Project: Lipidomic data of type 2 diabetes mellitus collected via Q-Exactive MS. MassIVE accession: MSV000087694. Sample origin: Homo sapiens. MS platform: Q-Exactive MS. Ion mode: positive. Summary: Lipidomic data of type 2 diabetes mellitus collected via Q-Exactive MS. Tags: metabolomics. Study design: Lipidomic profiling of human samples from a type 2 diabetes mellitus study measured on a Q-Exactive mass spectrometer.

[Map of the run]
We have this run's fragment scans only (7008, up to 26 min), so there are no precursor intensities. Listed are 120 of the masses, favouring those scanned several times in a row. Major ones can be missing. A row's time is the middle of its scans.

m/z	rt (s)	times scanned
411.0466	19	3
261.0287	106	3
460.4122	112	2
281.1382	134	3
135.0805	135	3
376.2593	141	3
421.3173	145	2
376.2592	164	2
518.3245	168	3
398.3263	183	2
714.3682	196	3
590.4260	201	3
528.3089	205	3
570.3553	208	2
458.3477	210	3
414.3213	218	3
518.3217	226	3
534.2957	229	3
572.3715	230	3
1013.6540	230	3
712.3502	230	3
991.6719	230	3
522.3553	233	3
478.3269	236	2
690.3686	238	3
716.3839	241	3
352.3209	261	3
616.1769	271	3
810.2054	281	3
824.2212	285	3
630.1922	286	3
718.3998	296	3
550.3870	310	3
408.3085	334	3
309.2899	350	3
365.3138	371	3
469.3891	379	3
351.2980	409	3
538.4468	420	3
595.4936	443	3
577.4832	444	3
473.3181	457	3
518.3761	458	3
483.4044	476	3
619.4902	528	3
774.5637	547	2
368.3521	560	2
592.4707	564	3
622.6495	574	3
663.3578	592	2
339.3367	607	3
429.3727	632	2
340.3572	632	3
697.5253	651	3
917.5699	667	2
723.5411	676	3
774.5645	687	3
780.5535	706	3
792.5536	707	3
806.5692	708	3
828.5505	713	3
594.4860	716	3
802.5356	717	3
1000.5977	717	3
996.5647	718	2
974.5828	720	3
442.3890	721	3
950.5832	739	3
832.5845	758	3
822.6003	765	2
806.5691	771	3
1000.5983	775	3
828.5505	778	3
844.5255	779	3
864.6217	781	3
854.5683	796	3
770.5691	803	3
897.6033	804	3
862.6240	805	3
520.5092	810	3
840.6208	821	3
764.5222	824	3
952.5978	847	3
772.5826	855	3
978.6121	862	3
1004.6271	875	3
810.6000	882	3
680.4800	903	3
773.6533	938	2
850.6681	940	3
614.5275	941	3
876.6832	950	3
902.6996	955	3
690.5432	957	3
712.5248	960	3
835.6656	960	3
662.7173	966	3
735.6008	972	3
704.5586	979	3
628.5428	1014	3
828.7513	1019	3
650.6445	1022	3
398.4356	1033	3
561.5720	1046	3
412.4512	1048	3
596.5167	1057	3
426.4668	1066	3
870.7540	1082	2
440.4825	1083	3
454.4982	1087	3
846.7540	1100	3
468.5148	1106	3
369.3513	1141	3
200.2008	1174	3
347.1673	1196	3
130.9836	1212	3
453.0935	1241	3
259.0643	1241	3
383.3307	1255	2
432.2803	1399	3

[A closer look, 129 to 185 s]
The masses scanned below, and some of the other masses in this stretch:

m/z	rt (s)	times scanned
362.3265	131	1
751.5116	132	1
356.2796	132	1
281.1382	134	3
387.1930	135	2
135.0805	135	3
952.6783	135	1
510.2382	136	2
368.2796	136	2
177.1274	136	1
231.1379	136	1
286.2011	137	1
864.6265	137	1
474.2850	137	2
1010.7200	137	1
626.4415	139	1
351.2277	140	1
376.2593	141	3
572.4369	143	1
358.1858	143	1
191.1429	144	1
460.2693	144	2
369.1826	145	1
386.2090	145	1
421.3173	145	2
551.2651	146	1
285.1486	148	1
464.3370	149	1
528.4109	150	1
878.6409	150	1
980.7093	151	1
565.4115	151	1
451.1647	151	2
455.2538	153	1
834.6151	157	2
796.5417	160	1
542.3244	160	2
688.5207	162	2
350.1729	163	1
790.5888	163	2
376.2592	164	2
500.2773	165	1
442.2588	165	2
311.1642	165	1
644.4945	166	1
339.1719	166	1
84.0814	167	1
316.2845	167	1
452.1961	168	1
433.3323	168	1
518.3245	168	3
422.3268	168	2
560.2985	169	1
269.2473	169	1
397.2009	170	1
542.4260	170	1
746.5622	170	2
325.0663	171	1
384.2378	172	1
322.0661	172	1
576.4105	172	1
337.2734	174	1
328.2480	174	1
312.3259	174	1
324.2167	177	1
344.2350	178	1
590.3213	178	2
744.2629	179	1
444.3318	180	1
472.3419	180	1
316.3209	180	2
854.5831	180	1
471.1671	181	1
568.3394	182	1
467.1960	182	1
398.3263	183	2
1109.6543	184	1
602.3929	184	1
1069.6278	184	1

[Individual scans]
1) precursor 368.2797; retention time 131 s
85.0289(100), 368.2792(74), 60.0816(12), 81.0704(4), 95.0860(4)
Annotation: The ion is C21H38NO4+. Class: Fatty Acyls.
Peak assignments: 60.0816 C3H10N+; 81.0704 C6H9+; 85.0289 C4H5O2+; 95.0860 C7H11+; 368.2792 precursor

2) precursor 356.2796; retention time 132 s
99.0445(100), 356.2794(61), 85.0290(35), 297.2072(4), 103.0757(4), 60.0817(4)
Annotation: The ion is C20H38NO4+. Class: Fatty Acyls.
Peak assignments: 60.0817 C3H10N+; 85.0290 C4H5O2+; 99.0445 C5H7O2+; 103.0757 C5H11O2+; 297.2072 C17H29O4+ (C3H9N lost); 356.2794 precursor

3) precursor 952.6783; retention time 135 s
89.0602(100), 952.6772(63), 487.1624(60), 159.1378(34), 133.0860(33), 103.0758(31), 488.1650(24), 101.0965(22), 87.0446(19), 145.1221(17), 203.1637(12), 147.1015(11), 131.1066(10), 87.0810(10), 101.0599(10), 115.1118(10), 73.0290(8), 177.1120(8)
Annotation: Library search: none. No confident formula. Fragments with one fitting formula: 147.1015 C7H15O3+, 133.0860 C6H13O3+, 131.1066 C7H15O2+, 115.1118 C7H15O+, 103.0758 C5H11O2+, 101.0965 C6H13O+, 101.0599 C5H9O2+, 89.0602 C4H9O2+, 87.0810 C5H11O+, 87.0446 C4H7O2+, 73.0290 C3H5O2+. Possible markers: 133.0860 (polyethylene glycol unit), 89.0602 (polyethylene glycol unit).

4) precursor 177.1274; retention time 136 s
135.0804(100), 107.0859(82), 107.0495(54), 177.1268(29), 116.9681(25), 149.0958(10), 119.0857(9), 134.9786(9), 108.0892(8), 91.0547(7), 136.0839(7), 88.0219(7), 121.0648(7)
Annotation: Ion C12H17O+, likely [M+H]+ of C12H16O; structure open.
Peak assignments: 91.0547 C7H7+ (C5H10O lost); 107.0495 C7H7O+ (C5H10 lost); 107.0859 C8H11+ (C4H6O lost); 119.0857 C9H11+ (C3H6O lost); 121.0648 C8H9O+ (C4H8 lost); 135.0804 C9H11O+ (C3H6 lost); 149.0958 C10H13O+ (C2H4 lost); 177.1268 precursor

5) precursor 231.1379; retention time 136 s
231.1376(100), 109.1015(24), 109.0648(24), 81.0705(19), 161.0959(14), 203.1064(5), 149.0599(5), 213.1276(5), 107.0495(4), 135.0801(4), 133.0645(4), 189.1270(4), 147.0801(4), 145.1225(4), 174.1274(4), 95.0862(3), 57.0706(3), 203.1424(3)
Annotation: The ion is C15H19O2+.
Peak assignments: 57.0706 C4H9+; 81.0705 C6H9+; 95.0862 C7H11+; 107.0495 C7H7O+; 109.0648 C7H9O+; 109.1015 C8H13+; 133.0645 C9H9O+ (C6H10O lost); 135.0801 C9H11O+ (C6H8O lost); 147.0801 C10H11O+ (C5H8O lost); 149.0599 C9H9O2+ (C6H10 lost); 161.0959 C11H13O+ (C4H6O lost); 203.1064 C13H15O2+ (C2H4 lost); 213.1276 C15H17O+ (H2O lost); 231.1376 precursor

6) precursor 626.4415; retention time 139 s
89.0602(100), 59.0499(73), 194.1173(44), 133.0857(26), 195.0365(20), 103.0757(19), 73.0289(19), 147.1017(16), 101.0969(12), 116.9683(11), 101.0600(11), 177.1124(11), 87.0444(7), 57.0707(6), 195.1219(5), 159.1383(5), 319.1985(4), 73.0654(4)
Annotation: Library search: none. No confident formula. Fragments with one fitting formula: 147.1017 C7H15O3+, 103.0757 C5H11O2+, 101.0969 C6H13O+, 101.0600 C5H9O2+, 89.0602 C4H9O2+, 87.0444 C4H7O2+, 73.0289 C3H5O2+. Possible markers: 89.0602 (polyethylene glycol unit).

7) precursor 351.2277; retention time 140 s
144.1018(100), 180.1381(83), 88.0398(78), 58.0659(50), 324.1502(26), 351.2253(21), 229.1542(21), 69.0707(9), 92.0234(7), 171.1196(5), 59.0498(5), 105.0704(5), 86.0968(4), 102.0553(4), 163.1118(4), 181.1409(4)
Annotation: Ion C19H31N2O4+, likely [M+H]+ of C19H30N2O4; structure open. Class: Carboxylic acids and derivatives.
Peak assignments: 58.0659 C3H8N+; 59.0498 C3H7O+; 69.0707 C5H9+; 86.0968 C5H12N+; 88.0398 C3H6NO2+; 102.0553 C4H8NO2+; 105.0704 C8H9+; 144.1018 C7H14NO2+; 163.1118 C11H15O+; 180.1381 C11H18NO+; 351.2253 precursor
Chance of each structure for C19H30N2O4 [M+H]+: 14% COC(=O)NC(CC(C)C)C(=O)NC(C)COc1c(C)cccc1C (in silico); 86% other

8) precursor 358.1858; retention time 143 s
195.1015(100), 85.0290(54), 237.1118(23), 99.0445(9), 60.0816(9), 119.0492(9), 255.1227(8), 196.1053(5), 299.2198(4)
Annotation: The ion is C17H28NO7+.
Peak assignments: 85.0290 C4H5O2+; 99.0445 C5H7O2+; 119.0492 C8H7O+; 195.1015 C11H15O3+; 255.1227 C13H19O5+

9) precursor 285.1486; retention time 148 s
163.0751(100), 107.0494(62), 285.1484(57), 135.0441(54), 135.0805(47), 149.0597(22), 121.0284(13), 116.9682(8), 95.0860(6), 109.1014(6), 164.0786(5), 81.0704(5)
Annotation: Ion C18H21O3+, likely [M+H]+ of C18H20O3; structure open.
Peak assignments: 81.0704 C6H9+; 95.0860 C7H11+; 107.0494 C7H7O+; 109.1014 C8H13+; 121.0284 C7H5O2+; 135.0441 C8H7O2+; 135.0805 C9H11O+; 149.0597 C9H9O2+; 163.0751 C10H11O2+; 285.1484 precursor
Chance of each structure for C18H20O3 [M+H]+: 16% 1,2-bis(4-ethoxyphenyl)ethanone, CCOc1ccc(CC(=O)c2ccc(OCC)cc2)cc1; 9% 2,2-bis(4-ethoxyphenyl)acetaldehyde, CCOc1ccc(C(C=O)c2ccc(OCC)cc2)cc1; 75% other

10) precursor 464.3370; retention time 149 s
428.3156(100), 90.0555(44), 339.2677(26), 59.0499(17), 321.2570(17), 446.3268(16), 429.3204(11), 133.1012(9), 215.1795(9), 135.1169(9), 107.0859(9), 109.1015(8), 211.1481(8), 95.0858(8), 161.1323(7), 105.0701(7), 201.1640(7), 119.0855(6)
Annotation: Ion C27H46NO5+, likely [M+H]+ of C27H45NO5; structure open.

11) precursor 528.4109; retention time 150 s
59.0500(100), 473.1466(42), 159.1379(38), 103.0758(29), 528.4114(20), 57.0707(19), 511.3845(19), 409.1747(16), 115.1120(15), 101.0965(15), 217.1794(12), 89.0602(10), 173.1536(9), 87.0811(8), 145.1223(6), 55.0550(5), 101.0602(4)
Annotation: Ion C26H58NO9+, likely [M+NH4]+ of C26H54O9; structure open. Class: Organooxygen compounds.
Peak assignments: 55.0550 C4H7+; 57.0707 C4H9+; 59.0500 C3H7O+; 87.0811 C5H11O+; 89.0602 C4H9O2+; 101.0602 C5H9O2+; 101.0965 C6H13O+; 103.0758 C5H11O2+; 115.1120 C7H15O+; 145.1223 C8H17O2+; 159.1379 C9H19O2+; 173.1536 C10H21O2+; 511.3845 C26H55O9+ (NH3 lost); 528.4114 precursor

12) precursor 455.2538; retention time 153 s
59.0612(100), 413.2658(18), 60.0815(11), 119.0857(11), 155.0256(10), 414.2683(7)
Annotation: Best ion formula, uncertain: C26H35N2O5+. Another ion of the same compound would help confirm this.
Peak assignments: 59.0612 C2H7N2+; 60.0815 C3H10N+; 119.0857 C9H11+

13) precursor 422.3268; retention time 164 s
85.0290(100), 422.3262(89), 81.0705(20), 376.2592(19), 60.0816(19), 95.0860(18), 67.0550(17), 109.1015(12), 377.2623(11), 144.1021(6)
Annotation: [M+H]+ of CAR 18:3, C25H43NO4 (rule-based lipid annotation).
Peak assignments: 60.0816 C3H10N+; 67.0550 C5H7+; 81.0705 C6H9+; 85.0290 C4H5O2+; 95.0860 C7H11+; 109.1015 C8H13+; 144.1021 C7H14NO2+; 422.3262 precursor

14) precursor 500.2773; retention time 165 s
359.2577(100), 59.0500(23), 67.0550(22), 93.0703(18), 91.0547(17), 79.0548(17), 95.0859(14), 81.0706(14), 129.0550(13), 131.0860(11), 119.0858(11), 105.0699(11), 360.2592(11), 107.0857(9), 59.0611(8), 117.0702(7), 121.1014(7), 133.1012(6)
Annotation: Lipid: LPE 20:5 (C25H42NO7P, [M+H]+).
Peak assignments: 59.0500 C3H7O+; 67.0550 C5H7+; 79.0548 C6H7+; 81.0706 C6H9+; 91.0547 C7H7+; 93.0703 C7H9+; 95.0859 C7H11+; 105.0699 C8H9+; 107.0857 C8H11+; 117.0702 C9H9+; 119.0858 C9H11+; 121.1014 C9H13+; 129.0550 C6H9O3+; 131.0860 C10H11+; 133.1012 C10H13+

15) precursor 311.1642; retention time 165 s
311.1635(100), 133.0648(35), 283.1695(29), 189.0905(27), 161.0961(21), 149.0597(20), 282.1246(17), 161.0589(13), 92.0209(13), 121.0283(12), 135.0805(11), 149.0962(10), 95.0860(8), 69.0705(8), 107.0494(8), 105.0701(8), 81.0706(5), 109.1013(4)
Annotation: The ion is C20H23O3+.
Peak assignments: 69.0705 C5H9+; 81.0706 C6H9+; 95.0860 C7H11+; 105.0701 C8H9+; 107.0494 C7H7O+; 109.1013 C8H13+; 121.0283 C7H5O2+; 133.0648 C9H9O+; 135.0805 C9H11O+; 149.0597 C9H9O2+; 149.0962 C10H13O+; 161.0961 C11H13O+; 283.1695 C19H23O2+ (CO lost); 311.1635 precursor

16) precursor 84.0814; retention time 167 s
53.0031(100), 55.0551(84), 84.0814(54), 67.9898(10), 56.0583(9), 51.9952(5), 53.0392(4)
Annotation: Best ion formula, uncertain: C5H10N+.

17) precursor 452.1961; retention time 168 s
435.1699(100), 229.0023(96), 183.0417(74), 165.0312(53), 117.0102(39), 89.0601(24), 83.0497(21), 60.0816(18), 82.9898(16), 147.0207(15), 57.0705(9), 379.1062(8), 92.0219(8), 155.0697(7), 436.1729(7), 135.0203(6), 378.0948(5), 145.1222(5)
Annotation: Ion C19H36NO7P2+, likely [M+NH4]+ of C19H32O7P2; structure open.
Peak assignments: 57.0705 C4H9+; 82.9898 H4O3P+; 83.0497 C5H7O+; 89.0601 C4H9O2+; 135.0203 C4H8O3P+; 145.1222 C8H17O2+; 147.0207 C5H8O3P+; 165.0312 C5H10O4P+; 229.0023 C5H11O6P2+; 435.1699 C19H33O7P2+ (NH3 lost)
Chance of each structure for C19H32O7P2 [M+NH4]+: 19% CC(C)(C)c1ccc(OP2OCC(CO)(COP(O)O)CO2)c(C(C)(C)C)c1 (in silico); 81% other

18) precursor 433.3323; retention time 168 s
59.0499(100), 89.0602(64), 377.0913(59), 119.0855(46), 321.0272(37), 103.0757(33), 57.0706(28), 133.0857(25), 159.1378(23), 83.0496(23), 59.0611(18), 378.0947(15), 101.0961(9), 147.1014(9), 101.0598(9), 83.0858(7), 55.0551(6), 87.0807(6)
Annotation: Best ion formula, uncertain: C27H45O4+. This spectrum alone may not be enough to confirm it.
Peak assignments: 55.0551 C4H7+; 57.0706 C4H9+; 59.0499 C3H7O+; 83.0496 C5H7O+; 83.0858 C6H11+; 87.0807 C5H11O+; 101.0598 C5H9O2+; 101.0961 C6H13O+; 103.0757 C5H11O2+; 119.0855 C9H11+; 147.1014 C7H15O3+; 159.1378 C9H19O2+
Chance of each structure for C27H44O4 [M+H]+: 12% Calcitetrol, C=C1C(=CC=C2CCCC3(C)C2CCC3C(C)CCC(O)C(C)(C)O)CC(O)CC1O; 88% other

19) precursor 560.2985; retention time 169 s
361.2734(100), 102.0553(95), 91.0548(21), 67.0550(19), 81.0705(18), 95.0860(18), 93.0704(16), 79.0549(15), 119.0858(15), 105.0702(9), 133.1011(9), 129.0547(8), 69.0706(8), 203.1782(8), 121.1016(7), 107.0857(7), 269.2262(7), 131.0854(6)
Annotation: Ion C27H47NO9P+, likely [M+H]+ of C27H46NO9P; structure open. Class: Glycerophospholipids.
Peak assignments: 67.0550 C5H7+; 69.0706 C5H9+; 79.0549 C6H7+; 81.0705 C6H9+; 91.0548 C7H7+; 93.0704 C7H9+; 95.0860 C7H11+; 102.0553 C4H8NO2+; 105.0702 C8H9+; 107.0857 C8H11+; 119.0858 C9H11+; 121.1016 C9H13+; 129.0547 C6H9O3+; 131.0854 C10H11+; 133.1011 C10H13+

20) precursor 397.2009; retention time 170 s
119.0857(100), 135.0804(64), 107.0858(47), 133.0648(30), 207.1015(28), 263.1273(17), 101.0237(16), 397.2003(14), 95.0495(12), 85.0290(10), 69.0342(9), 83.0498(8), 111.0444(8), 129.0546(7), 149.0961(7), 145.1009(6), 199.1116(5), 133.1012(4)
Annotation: Best ion formula, uncertain: C24H29O5+.
Peak assignments: 69.0342 C4H5O+; 83.0498 C5H7O+; 85.0290 C4H5O2+; 95.0495 C6H7O+; 101.0237 C4H5O3+; 107.0858 C8H11+; 111.0444 C6H7O2+; 119.0857 C9H11+; 129.0546 C6H9O3+; 133.0648 C9H9O+; 133.1012 C10H13+; 135.0804 C9H11O+; 145.1009 C11H13+; 149.0961 C10H13O+; 199.1116 C14H15O+; 207.1015 C12H15O3+; 397.2003 precursor

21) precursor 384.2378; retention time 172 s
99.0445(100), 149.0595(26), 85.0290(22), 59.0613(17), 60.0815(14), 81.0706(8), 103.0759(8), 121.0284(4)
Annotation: Best ion formula, uncertain: C20H34NO6+.
Peak assignments: 60.0815 C3H10N+; 81.0706 C6H9+; 85.0290 C4H5O2+; 99.0445 C5H7O2+; 103.0759 C5H11O2+; 121.0284 C7H5O2+; 149.0595 C9H9O2+

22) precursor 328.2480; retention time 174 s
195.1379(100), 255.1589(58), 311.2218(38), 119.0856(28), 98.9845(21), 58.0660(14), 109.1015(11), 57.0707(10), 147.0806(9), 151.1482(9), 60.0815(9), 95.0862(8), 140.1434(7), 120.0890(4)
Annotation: Ion C18H34NO4+, likely [M+NH4]+ of C18H30O4; structure open.
Peak assignments: 57.0707 C4H9+; 95.0862 C7H11+; 109.1015 C8H13+; 119.0856 C9H11+; 147.0806 C10H11O+; 151.1482 C11H19+; 195.1379 C12H19O2+; 255.1589 C14H23O4+ (C4H11N lost); 311.2218 C18H31O4+ (NH3 lost)

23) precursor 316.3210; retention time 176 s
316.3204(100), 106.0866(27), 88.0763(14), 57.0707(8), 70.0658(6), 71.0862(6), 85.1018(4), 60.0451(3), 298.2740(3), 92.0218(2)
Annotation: The ion is C19H42NO2+.
Peak assignments: 57.0707 C4H9+; 71.0862 C5H11+; 85.1018 C6H13+; 316.3204 precursor

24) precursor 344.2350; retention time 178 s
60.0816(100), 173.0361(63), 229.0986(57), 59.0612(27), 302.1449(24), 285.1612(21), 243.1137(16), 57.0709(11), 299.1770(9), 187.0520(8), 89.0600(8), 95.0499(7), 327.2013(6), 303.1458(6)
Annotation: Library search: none. No confident formula. Fragments with one fitting formula: 95.0499 C6H7O+, 89.0600 C4H9O2+.

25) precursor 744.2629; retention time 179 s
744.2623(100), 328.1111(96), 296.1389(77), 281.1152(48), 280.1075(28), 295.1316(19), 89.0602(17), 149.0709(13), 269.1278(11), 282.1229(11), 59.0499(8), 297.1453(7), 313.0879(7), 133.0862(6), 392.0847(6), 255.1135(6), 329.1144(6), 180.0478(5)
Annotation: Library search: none. No confident formula. Fragments with one fitting formula: 149.0709 C8H9N2O+, 133.0862 C6H13O3+, 89.0602 C4H9O2+. Possible markers: 89.0602 (polyethylene glycol unit).

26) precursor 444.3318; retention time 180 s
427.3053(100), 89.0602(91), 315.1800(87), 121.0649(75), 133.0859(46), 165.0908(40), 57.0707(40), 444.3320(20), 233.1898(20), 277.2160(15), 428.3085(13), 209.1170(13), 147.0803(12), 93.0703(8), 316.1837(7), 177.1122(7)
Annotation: The ion is C24H46NO6+. Class: Benzene and substituted derivatives.
Peak assignments: 57.0707 C4H9+; 93.0703 C7H9+; 121.0649 C8H9O+; 147.0803 C10H11O+; 165.0908 C10H13O2+; 209.1170 C12H17O3+; 233.1898 C16H25O+; 444.3320 precursor

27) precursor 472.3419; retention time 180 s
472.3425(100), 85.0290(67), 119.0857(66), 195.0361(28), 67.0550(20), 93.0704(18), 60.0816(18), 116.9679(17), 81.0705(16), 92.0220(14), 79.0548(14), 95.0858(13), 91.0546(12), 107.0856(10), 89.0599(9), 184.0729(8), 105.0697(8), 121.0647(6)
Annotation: The ion is C29H46NO4+. Class: Fatty Acyls.
Peak assignments: 60.0816 C3H10N+; 67.0550 C5H7+; 79.0548 C6H7+; 81.0705 C6H9+; 85.0290 C4H5O2+; 91.0546 C7H7+; 93.0704 C7H9+; 95.0858 C7H11+; 105.0697 C8H9+; 107.0856 C8H11+; 119.0857 C9H11+; 121.0647 C8H9O+; 472.3425 precursor

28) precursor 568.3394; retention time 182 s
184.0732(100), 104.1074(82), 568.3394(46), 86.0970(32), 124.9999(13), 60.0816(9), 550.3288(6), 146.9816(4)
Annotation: The ion is C30H51NO7P+. Class: Glycerophospholipids.
Peak assignments: 60.0816 C3H10N+; 86.0970 C5H12N+; 104.1074 C5H14NO+; 124.9999 C2H6O4P+; 184.0732 C5H15NO4P+; 568.3394 precursor

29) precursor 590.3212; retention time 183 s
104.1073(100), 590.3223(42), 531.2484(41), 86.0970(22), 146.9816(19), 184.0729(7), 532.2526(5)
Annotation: A weak lead: LPC 22:6, C30H50NO7P, [M+Na]+.
Peak assignments: 86.0970 C5H12N+; 104.1073 C5H14NO+; 146.9816 C2H5NaO4P+; 531.2484 C27H41NaO7P+ (C3H9N lost); 590.3223 precursor

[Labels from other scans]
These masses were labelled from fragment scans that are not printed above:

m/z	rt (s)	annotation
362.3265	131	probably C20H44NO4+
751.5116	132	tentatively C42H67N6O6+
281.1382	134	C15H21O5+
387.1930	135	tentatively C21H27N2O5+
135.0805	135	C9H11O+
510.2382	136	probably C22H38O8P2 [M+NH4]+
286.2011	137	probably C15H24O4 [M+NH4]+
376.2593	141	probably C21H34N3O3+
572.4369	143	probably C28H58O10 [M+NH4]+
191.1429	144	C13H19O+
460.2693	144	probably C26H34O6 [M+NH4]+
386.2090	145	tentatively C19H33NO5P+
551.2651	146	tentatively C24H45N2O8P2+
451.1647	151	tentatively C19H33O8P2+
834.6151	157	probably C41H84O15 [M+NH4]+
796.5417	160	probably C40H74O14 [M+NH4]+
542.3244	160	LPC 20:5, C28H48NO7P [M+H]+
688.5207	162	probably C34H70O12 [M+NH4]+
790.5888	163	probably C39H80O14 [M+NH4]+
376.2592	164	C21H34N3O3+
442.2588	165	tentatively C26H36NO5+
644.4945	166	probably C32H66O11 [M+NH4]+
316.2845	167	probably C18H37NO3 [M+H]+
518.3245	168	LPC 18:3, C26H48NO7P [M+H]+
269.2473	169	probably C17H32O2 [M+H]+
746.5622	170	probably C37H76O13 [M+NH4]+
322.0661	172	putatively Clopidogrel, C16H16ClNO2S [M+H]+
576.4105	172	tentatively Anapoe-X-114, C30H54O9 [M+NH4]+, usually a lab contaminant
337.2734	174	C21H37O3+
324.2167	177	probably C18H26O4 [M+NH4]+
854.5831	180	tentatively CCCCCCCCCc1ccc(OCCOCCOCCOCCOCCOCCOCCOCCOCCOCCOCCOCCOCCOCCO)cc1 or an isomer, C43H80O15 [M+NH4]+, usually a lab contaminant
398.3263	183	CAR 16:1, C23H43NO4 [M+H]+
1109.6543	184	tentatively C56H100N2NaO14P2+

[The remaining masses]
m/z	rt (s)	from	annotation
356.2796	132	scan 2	C20H38NO4+
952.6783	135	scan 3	unknown
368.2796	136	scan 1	C21H38NO4+
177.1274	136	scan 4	probably C12H16O [M+H]+
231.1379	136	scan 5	C15H19O2+
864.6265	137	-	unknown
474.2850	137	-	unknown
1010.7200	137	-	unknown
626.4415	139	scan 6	unknown
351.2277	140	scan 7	probably C19H30N2O4 [M+H]+
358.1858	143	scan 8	C17H28NO7+
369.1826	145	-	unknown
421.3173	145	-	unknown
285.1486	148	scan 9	probably C18H20O3 [M+H]+
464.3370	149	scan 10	probably C27H45NO5 [M+H]+
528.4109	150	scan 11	probably C26H54O9 [M+NH4]+
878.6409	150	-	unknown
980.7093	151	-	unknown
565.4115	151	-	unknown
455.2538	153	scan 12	tentatively C26H35N2O5+
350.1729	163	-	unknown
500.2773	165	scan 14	LPE 20:5, C25H42NO7P [M+H]+
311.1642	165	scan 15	C20H23O3+
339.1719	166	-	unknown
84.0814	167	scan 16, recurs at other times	tentatively C5H10N+ (perhaps background, or a peak's tail)
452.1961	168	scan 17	probably C19H32O7P2 [M+NH4]+
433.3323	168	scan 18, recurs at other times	tentatively C27H45O4+ (perhaps background, or a peak's tail)
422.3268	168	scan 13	CAR 18:3, C25H43NO4 [M+H]+
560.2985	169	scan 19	probably C27H46NO9P [M+H]+
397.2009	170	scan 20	tentatively C24H29O5+
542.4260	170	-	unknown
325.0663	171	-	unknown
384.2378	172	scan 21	tentatively C20H34NO6+
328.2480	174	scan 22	probably C18H30O4 [M+NH4]+
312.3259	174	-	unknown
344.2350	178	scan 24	unknown
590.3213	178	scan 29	tentatively LPC 22:6, C30H50NO7P [M+Na]+
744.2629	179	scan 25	unknown
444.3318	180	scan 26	C24H46NO6+
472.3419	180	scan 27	C29H46NO4+
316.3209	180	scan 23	C19H42NO2+
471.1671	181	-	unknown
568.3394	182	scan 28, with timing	probably [M+H]+ of the molecule that gives 590.3213 (tentatively LPC 22:6)
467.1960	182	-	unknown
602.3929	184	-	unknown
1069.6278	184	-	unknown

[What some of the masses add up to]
- At 178 s, 2 masses probably come from one molecule, tentatively LPC 22:6 (C30H50NO7P): 590.3213 [M+Na]+ and 568.3394 [M+H]+.